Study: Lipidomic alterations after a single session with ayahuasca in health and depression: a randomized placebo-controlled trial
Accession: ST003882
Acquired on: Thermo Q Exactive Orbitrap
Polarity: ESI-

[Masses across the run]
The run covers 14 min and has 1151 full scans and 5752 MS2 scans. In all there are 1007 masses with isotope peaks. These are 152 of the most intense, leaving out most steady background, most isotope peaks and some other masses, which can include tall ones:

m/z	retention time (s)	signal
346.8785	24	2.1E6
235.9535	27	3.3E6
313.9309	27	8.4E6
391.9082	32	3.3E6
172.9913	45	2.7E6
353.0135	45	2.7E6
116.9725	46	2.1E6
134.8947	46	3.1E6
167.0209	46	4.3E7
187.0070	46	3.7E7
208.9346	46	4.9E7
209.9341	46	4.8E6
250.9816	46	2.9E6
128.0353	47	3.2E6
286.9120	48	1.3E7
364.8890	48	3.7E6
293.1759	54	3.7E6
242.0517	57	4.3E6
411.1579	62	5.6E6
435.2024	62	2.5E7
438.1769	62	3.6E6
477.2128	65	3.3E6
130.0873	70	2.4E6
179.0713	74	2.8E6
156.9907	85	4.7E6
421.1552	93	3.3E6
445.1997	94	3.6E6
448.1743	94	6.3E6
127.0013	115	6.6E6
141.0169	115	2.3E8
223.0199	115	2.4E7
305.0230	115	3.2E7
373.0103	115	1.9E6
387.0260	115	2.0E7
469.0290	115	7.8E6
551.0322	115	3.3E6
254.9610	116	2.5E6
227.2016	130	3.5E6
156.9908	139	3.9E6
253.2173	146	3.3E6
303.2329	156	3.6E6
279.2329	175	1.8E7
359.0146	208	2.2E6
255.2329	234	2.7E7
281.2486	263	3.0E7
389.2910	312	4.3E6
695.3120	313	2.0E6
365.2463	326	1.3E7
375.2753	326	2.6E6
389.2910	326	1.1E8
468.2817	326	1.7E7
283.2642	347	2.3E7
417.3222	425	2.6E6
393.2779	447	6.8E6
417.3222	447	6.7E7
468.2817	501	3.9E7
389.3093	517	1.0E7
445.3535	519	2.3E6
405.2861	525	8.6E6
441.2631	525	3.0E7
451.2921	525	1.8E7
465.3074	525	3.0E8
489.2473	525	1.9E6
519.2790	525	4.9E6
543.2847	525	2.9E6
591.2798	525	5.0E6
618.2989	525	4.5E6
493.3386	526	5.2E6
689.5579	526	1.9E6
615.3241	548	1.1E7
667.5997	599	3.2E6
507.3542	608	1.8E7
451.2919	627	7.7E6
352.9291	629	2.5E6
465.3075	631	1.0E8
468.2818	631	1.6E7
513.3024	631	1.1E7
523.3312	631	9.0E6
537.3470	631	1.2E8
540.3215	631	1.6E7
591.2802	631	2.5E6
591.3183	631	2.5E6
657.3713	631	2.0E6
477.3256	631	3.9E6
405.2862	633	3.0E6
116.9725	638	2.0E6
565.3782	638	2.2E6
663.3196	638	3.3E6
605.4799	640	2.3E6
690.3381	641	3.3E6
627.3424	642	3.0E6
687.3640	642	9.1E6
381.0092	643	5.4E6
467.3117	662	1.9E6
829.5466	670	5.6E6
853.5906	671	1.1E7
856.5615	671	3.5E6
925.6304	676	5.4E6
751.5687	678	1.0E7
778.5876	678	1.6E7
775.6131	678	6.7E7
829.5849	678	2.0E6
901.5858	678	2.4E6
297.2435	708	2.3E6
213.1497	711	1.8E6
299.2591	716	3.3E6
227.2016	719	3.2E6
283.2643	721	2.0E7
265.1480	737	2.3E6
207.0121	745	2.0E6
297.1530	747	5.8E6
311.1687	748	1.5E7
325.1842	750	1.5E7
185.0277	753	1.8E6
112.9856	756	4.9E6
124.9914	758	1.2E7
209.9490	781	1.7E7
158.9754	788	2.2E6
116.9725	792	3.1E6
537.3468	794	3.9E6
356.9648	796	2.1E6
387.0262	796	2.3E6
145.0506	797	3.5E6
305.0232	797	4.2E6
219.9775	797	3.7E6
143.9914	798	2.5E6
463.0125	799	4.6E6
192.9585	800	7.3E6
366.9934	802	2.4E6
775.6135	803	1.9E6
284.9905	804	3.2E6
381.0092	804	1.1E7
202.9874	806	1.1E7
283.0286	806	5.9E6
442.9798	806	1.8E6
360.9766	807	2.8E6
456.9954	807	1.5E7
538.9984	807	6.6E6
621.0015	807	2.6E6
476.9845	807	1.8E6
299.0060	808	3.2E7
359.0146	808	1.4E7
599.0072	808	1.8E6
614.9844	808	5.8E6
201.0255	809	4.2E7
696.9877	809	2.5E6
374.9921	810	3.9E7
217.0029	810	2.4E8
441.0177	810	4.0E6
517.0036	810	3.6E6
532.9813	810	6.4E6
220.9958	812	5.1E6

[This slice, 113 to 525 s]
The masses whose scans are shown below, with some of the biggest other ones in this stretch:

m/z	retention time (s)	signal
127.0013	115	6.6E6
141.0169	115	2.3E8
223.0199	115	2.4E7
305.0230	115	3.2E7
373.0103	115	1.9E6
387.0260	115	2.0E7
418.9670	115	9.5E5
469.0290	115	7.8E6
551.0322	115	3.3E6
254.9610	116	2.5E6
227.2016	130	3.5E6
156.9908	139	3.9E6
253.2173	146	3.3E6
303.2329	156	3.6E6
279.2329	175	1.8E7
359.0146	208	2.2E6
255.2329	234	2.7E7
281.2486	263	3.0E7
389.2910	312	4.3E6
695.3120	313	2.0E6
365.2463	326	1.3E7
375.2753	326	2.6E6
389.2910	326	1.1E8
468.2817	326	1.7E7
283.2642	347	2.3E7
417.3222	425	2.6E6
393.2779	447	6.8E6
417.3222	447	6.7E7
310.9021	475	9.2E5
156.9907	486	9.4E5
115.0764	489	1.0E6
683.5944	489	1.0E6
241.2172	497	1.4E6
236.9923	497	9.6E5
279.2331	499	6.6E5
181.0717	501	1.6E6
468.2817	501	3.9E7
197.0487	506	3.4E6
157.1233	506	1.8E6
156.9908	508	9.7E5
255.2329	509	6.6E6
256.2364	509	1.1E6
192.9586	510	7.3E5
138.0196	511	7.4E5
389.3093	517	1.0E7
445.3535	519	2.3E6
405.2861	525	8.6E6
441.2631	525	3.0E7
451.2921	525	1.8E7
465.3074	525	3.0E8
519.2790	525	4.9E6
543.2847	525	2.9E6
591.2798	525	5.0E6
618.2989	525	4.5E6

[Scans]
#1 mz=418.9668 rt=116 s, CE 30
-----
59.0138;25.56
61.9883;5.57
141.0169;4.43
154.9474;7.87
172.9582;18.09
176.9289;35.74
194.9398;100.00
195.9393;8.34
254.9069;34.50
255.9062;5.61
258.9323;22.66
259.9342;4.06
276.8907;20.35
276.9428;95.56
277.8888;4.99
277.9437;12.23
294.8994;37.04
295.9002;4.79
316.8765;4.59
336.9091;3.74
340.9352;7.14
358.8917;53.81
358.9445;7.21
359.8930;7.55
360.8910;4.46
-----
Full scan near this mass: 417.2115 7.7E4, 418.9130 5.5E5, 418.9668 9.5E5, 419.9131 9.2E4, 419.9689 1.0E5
Likely inorganic or metal-containing ion. Estimated probability 0.80.

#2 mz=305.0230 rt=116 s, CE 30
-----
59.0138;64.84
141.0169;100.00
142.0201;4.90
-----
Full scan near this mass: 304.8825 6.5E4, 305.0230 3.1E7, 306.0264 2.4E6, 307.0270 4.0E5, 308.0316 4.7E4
Likely salt cluster ion: C8H12O8Na3-. Estimated probability 0.96.

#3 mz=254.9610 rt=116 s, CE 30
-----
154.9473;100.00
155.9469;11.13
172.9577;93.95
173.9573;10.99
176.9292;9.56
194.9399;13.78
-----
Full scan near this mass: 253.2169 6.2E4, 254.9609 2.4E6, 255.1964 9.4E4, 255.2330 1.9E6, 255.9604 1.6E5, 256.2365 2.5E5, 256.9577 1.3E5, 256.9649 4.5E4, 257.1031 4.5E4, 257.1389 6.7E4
Likely inorganic or metal-containing ion. Estimated probability 0.80.

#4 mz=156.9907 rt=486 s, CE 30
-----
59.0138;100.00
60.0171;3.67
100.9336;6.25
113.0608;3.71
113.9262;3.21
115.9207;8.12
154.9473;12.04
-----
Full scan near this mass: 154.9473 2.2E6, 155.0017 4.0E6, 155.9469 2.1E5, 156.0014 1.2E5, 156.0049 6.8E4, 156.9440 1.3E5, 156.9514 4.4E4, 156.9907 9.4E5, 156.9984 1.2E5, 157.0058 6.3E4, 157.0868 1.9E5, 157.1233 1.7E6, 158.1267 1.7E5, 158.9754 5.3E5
Precursor loses H3PO4 to 59.0138. By mass alone: 59.0138 C2H3O2-. The spectrum may be mixed.

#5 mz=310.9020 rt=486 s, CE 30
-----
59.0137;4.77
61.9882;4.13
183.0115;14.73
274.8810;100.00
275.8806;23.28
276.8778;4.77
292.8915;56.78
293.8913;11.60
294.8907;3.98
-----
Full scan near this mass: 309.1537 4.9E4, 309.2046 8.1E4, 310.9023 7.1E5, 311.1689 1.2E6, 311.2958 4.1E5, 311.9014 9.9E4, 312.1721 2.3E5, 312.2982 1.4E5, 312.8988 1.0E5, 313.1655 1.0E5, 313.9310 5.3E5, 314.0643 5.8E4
Likely inorganic or metal-containing ion. Estimated probability 0.80. The spectrum may be mixed.

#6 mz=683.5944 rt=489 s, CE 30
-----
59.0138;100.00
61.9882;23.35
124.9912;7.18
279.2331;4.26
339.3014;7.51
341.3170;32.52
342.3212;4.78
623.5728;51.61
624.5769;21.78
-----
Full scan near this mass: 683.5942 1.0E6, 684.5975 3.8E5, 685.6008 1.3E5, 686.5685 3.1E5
Precursor loses C2H4O2 to 623.5728. Formula candidates: C40H79N2O6- 0.79. Assuming C40H79N2O6-: fragment formulas: 623.5728 C38H75N2O4-, 341.3170 C20H41N2O2-, 59.0138 C2H3O2-.

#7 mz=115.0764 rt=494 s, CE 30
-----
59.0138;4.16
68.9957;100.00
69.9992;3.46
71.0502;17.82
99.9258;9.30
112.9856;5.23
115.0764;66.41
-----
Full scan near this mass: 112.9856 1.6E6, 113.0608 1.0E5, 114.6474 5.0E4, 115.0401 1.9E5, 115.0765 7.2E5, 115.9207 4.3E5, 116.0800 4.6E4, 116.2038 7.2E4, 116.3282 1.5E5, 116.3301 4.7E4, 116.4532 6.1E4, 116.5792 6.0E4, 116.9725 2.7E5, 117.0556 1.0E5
Peaks explained: 71.0502 C4H7O-, 59.0138 C2H3O2-. Ion C6H11O2-, likely [M-H]- of C6H12O2; structure open. Some main peaks are unassigned, so the spectrum may be mixed.

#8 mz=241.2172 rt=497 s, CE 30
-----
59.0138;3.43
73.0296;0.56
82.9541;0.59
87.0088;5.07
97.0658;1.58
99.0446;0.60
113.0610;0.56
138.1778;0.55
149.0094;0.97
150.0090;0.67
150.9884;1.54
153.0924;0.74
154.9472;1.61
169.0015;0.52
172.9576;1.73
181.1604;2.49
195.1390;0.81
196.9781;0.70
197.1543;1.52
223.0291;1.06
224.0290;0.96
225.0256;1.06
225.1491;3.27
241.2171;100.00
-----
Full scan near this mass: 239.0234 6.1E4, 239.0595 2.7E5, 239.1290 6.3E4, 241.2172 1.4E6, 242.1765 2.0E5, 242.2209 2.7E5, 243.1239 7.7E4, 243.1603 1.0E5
Fragment formulas: 197.1543 C12H21O2-, 181.1604 C12H21O-, 97.0658 C6H9O-, 59.0138 C2H3O2-. Tentative composition C15H29O2-.

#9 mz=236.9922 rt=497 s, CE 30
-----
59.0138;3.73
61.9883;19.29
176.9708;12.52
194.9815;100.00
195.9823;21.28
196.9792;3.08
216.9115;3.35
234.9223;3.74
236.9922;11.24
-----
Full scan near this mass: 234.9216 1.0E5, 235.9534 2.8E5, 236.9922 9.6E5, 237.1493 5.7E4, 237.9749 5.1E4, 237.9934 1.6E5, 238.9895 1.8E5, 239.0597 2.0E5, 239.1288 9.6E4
Likely inorganic or metal-containing ion. Estimated probability 0.80.

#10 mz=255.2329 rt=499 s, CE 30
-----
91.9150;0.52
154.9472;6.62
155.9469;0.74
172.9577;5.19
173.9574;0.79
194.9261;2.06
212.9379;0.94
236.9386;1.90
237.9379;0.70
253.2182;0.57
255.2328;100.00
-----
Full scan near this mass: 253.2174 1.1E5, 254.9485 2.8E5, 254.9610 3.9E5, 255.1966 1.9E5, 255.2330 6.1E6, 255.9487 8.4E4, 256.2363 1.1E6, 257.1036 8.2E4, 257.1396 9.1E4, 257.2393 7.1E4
The ion is C16H31O2-.

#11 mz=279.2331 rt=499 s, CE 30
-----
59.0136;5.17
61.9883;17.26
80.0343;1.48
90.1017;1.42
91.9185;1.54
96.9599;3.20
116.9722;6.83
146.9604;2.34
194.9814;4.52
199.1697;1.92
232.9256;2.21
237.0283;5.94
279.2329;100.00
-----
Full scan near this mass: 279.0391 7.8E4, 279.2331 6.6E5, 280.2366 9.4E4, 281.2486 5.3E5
Fragments: 199.1697 C12H23O2-, 59.0136 C2H3O2-. The ion is C18H31O2-.

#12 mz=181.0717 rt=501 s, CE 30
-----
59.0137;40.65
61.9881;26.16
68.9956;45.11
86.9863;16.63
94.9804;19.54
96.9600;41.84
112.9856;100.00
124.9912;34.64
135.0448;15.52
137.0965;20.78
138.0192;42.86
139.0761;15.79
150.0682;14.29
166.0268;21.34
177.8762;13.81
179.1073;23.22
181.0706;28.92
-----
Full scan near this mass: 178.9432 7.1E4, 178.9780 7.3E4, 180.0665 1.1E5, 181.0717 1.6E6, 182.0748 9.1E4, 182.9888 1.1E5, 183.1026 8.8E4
The ion is C6H13O6-. Some main peaks are unassigned, so the spectrum may be mixed.

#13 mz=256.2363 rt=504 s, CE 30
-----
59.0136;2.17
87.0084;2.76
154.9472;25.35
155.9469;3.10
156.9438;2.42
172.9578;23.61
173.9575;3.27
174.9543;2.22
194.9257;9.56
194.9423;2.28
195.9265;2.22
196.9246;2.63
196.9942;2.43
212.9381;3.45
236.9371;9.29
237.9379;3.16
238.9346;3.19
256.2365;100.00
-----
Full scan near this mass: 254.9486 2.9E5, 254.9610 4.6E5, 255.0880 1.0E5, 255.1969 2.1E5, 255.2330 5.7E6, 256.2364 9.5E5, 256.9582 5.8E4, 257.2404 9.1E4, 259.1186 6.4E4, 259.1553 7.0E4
The ion is C16H31O2-. The selected precursor is its M+1 isotope peak.

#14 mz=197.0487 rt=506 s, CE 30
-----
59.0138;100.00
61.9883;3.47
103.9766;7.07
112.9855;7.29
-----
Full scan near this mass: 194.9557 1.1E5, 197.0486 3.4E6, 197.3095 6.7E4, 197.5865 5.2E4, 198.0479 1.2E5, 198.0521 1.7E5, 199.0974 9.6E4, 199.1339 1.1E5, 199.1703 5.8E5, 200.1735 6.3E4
By mass alone: 59.0138 C2H3O2-. Formula candidates: C6H13O5S- 0.66; C8H10N2O2P- 0.09. The first would be C6H14O5S as [M-H]-.

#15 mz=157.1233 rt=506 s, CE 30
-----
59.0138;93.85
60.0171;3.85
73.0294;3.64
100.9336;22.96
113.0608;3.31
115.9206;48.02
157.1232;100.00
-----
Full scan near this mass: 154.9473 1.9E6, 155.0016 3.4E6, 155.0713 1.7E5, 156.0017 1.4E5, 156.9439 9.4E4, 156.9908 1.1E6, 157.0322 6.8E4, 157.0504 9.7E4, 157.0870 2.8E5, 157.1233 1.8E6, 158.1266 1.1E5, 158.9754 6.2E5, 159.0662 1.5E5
Ion C9H17O2-, likely [M-H]- of C9H18O2; structure open. Estimated probability 0.75.

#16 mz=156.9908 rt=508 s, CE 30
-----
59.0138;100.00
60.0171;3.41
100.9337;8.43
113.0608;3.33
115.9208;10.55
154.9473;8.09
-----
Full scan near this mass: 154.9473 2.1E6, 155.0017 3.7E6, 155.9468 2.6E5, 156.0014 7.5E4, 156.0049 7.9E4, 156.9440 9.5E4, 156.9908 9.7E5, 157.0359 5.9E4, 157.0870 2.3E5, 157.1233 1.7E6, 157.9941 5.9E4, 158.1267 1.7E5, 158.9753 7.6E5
Precursor loses H3PO4 to 59.0138. By mass alone: 59.0138 C2H3O2-. The spectrum may be mixed.

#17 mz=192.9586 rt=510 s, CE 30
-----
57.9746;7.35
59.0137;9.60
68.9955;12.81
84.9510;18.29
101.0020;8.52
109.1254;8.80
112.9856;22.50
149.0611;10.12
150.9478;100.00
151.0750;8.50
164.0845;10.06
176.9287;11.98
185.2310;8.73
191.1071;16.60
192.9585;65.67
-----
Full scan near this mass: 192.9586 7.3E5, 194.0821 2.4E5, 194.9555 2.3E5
Likely inorganic or metal-containing ion. Estimated probability 0.80.

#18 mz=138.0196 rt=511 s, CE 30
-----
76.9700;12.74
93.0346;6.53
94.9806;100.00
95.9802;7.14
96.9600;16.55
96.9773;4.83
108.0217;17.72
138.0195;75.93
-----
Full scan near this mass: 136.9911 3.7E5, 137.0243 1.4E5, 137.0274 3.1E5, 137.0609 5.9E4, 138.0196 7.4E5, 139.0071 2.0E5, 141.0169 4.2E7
The ion is C6H4NO3-. Some main peaks are unassigned, so the spectrum may be mixed.

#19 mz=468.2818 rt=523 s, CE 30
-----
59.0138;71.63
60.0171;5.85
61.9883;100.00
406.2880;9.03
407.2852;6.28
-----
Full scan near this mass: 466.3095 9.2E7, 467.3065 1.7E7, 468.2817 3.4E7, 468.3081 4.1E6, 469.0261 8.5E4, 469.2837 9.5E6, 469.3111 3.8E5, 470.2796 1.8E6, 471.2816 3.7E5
By mass alone: 59.0138 C2H3O2-. Formula candidates: C21H42NO10- 0.78.

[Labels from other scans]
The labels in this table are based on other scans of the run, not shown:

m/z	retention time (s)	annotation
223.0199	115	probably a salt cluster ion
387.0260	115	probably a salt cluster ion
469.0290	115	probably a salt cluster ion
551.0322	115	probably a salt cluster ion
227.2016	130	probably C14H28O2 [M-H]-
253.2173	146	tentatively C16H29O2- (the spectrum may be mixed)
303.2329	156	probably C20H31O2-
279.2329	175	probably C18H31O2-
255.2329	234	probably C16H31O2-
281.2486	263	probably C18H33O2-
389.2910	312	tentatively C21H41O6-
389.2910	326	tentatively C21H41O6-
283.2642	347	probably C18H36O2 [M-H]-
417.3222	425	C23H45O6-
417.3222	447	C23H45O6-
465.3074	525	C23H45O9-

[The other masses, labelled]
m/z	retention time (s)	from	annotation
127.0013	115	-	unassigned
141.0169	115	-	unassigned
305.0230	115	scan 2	probably a salt cluster ion
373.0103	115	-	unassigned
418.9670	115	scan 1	probably an inorganic or metal-containing ion
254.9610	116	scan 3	probably an inorganic or metal-containing ion
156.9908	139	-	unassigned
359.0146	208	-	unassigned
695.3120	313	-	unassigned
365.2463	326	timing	probably [M+Cl]- of the molecule that gives 389.2910 (tentatively C19H38O4)
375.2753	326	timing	probably [M+HCOO]- of the molecule that gives 389.2910 (tentatively C19H38O4)
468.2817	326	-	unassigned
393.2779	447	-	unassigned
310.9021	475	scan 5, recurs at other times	probably an inorganic or metal-containing ion (perhaps background, or a peak's tail)
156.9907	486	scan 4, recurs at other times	unassigned (perhaps background, or a peak's tail)
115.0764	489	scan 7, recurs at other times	probably C6H12O2 [M-H]- (the spectrum may be mixed) (perhaps background, or a peak's tail)
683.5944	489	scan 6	unassigned
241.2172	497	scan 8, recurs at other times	tentatively C15H29O2- (perhaps background, or a peak's tail)
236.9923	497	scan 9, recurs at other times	probably an inorganic or metal-containing ion (perhaps background, or a peak's tail)
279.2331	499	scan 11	probably C18H31O2-
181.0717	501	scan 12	probably C6H13O6- (the spectrum may be mixed)
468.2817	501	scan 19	unassigned
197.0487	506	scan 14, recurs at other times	unassigned (perhaps background, or a peak's tail)
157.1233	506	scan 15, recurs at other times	probably C9H18O2 [M-H]- (perhaps background, or a peak's tail)
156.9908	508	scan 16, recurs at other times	unassigned (perhaps background, or a peak's tail)
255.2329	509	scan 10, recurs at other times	probably C16H31O2- (perhaps background, or a peak's tail)
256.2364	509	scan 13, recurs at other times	perhaps an isotope peak of C16H31O2- (perhaps background, or a peak's tail)
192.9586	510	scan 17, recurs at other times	probably an inorganic or metal-containing ion (perhaps background, or a peak's tail)
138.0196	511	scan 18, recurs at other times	probably C6H4NO3- (the spectrum may be mixed) (perhaps background, or a peak's tail)
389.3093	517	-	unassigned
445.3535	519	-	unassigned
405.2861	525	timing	probably [M-H]- of the molecule that gives 465.3074 (C21H42O7)
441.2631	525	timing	probably [M+Cl]- of the molecule that gives 465.3074 (C21H42O7)
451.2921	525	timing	probably [M+HCOO]- of the molecule that gives 465.3074 (C21H42O7)
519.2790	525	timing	probably [M+CF3COO]- of the molecule that gives 465.3074 (C21H42O7)
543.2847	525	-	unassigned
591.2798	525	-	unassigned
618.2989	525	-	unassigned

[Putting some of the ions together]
- At 326 s, 3 masses probably come from one molecule, C19H38O4: 389.2910 [M+CH3COO]-, 375.2753 [M+HCOO]- and 365.2463 [M+Cl]-.
- At 525 s, 5 masses probably come from one molecule, C21H42O7: 465.3074 [M+CH3COO]-, 405.2861 [M-H]-, 451.2921 [M+HCOO]-, 441.2631 [M+Cl]- and 519.2790 [M+CF3COO]-.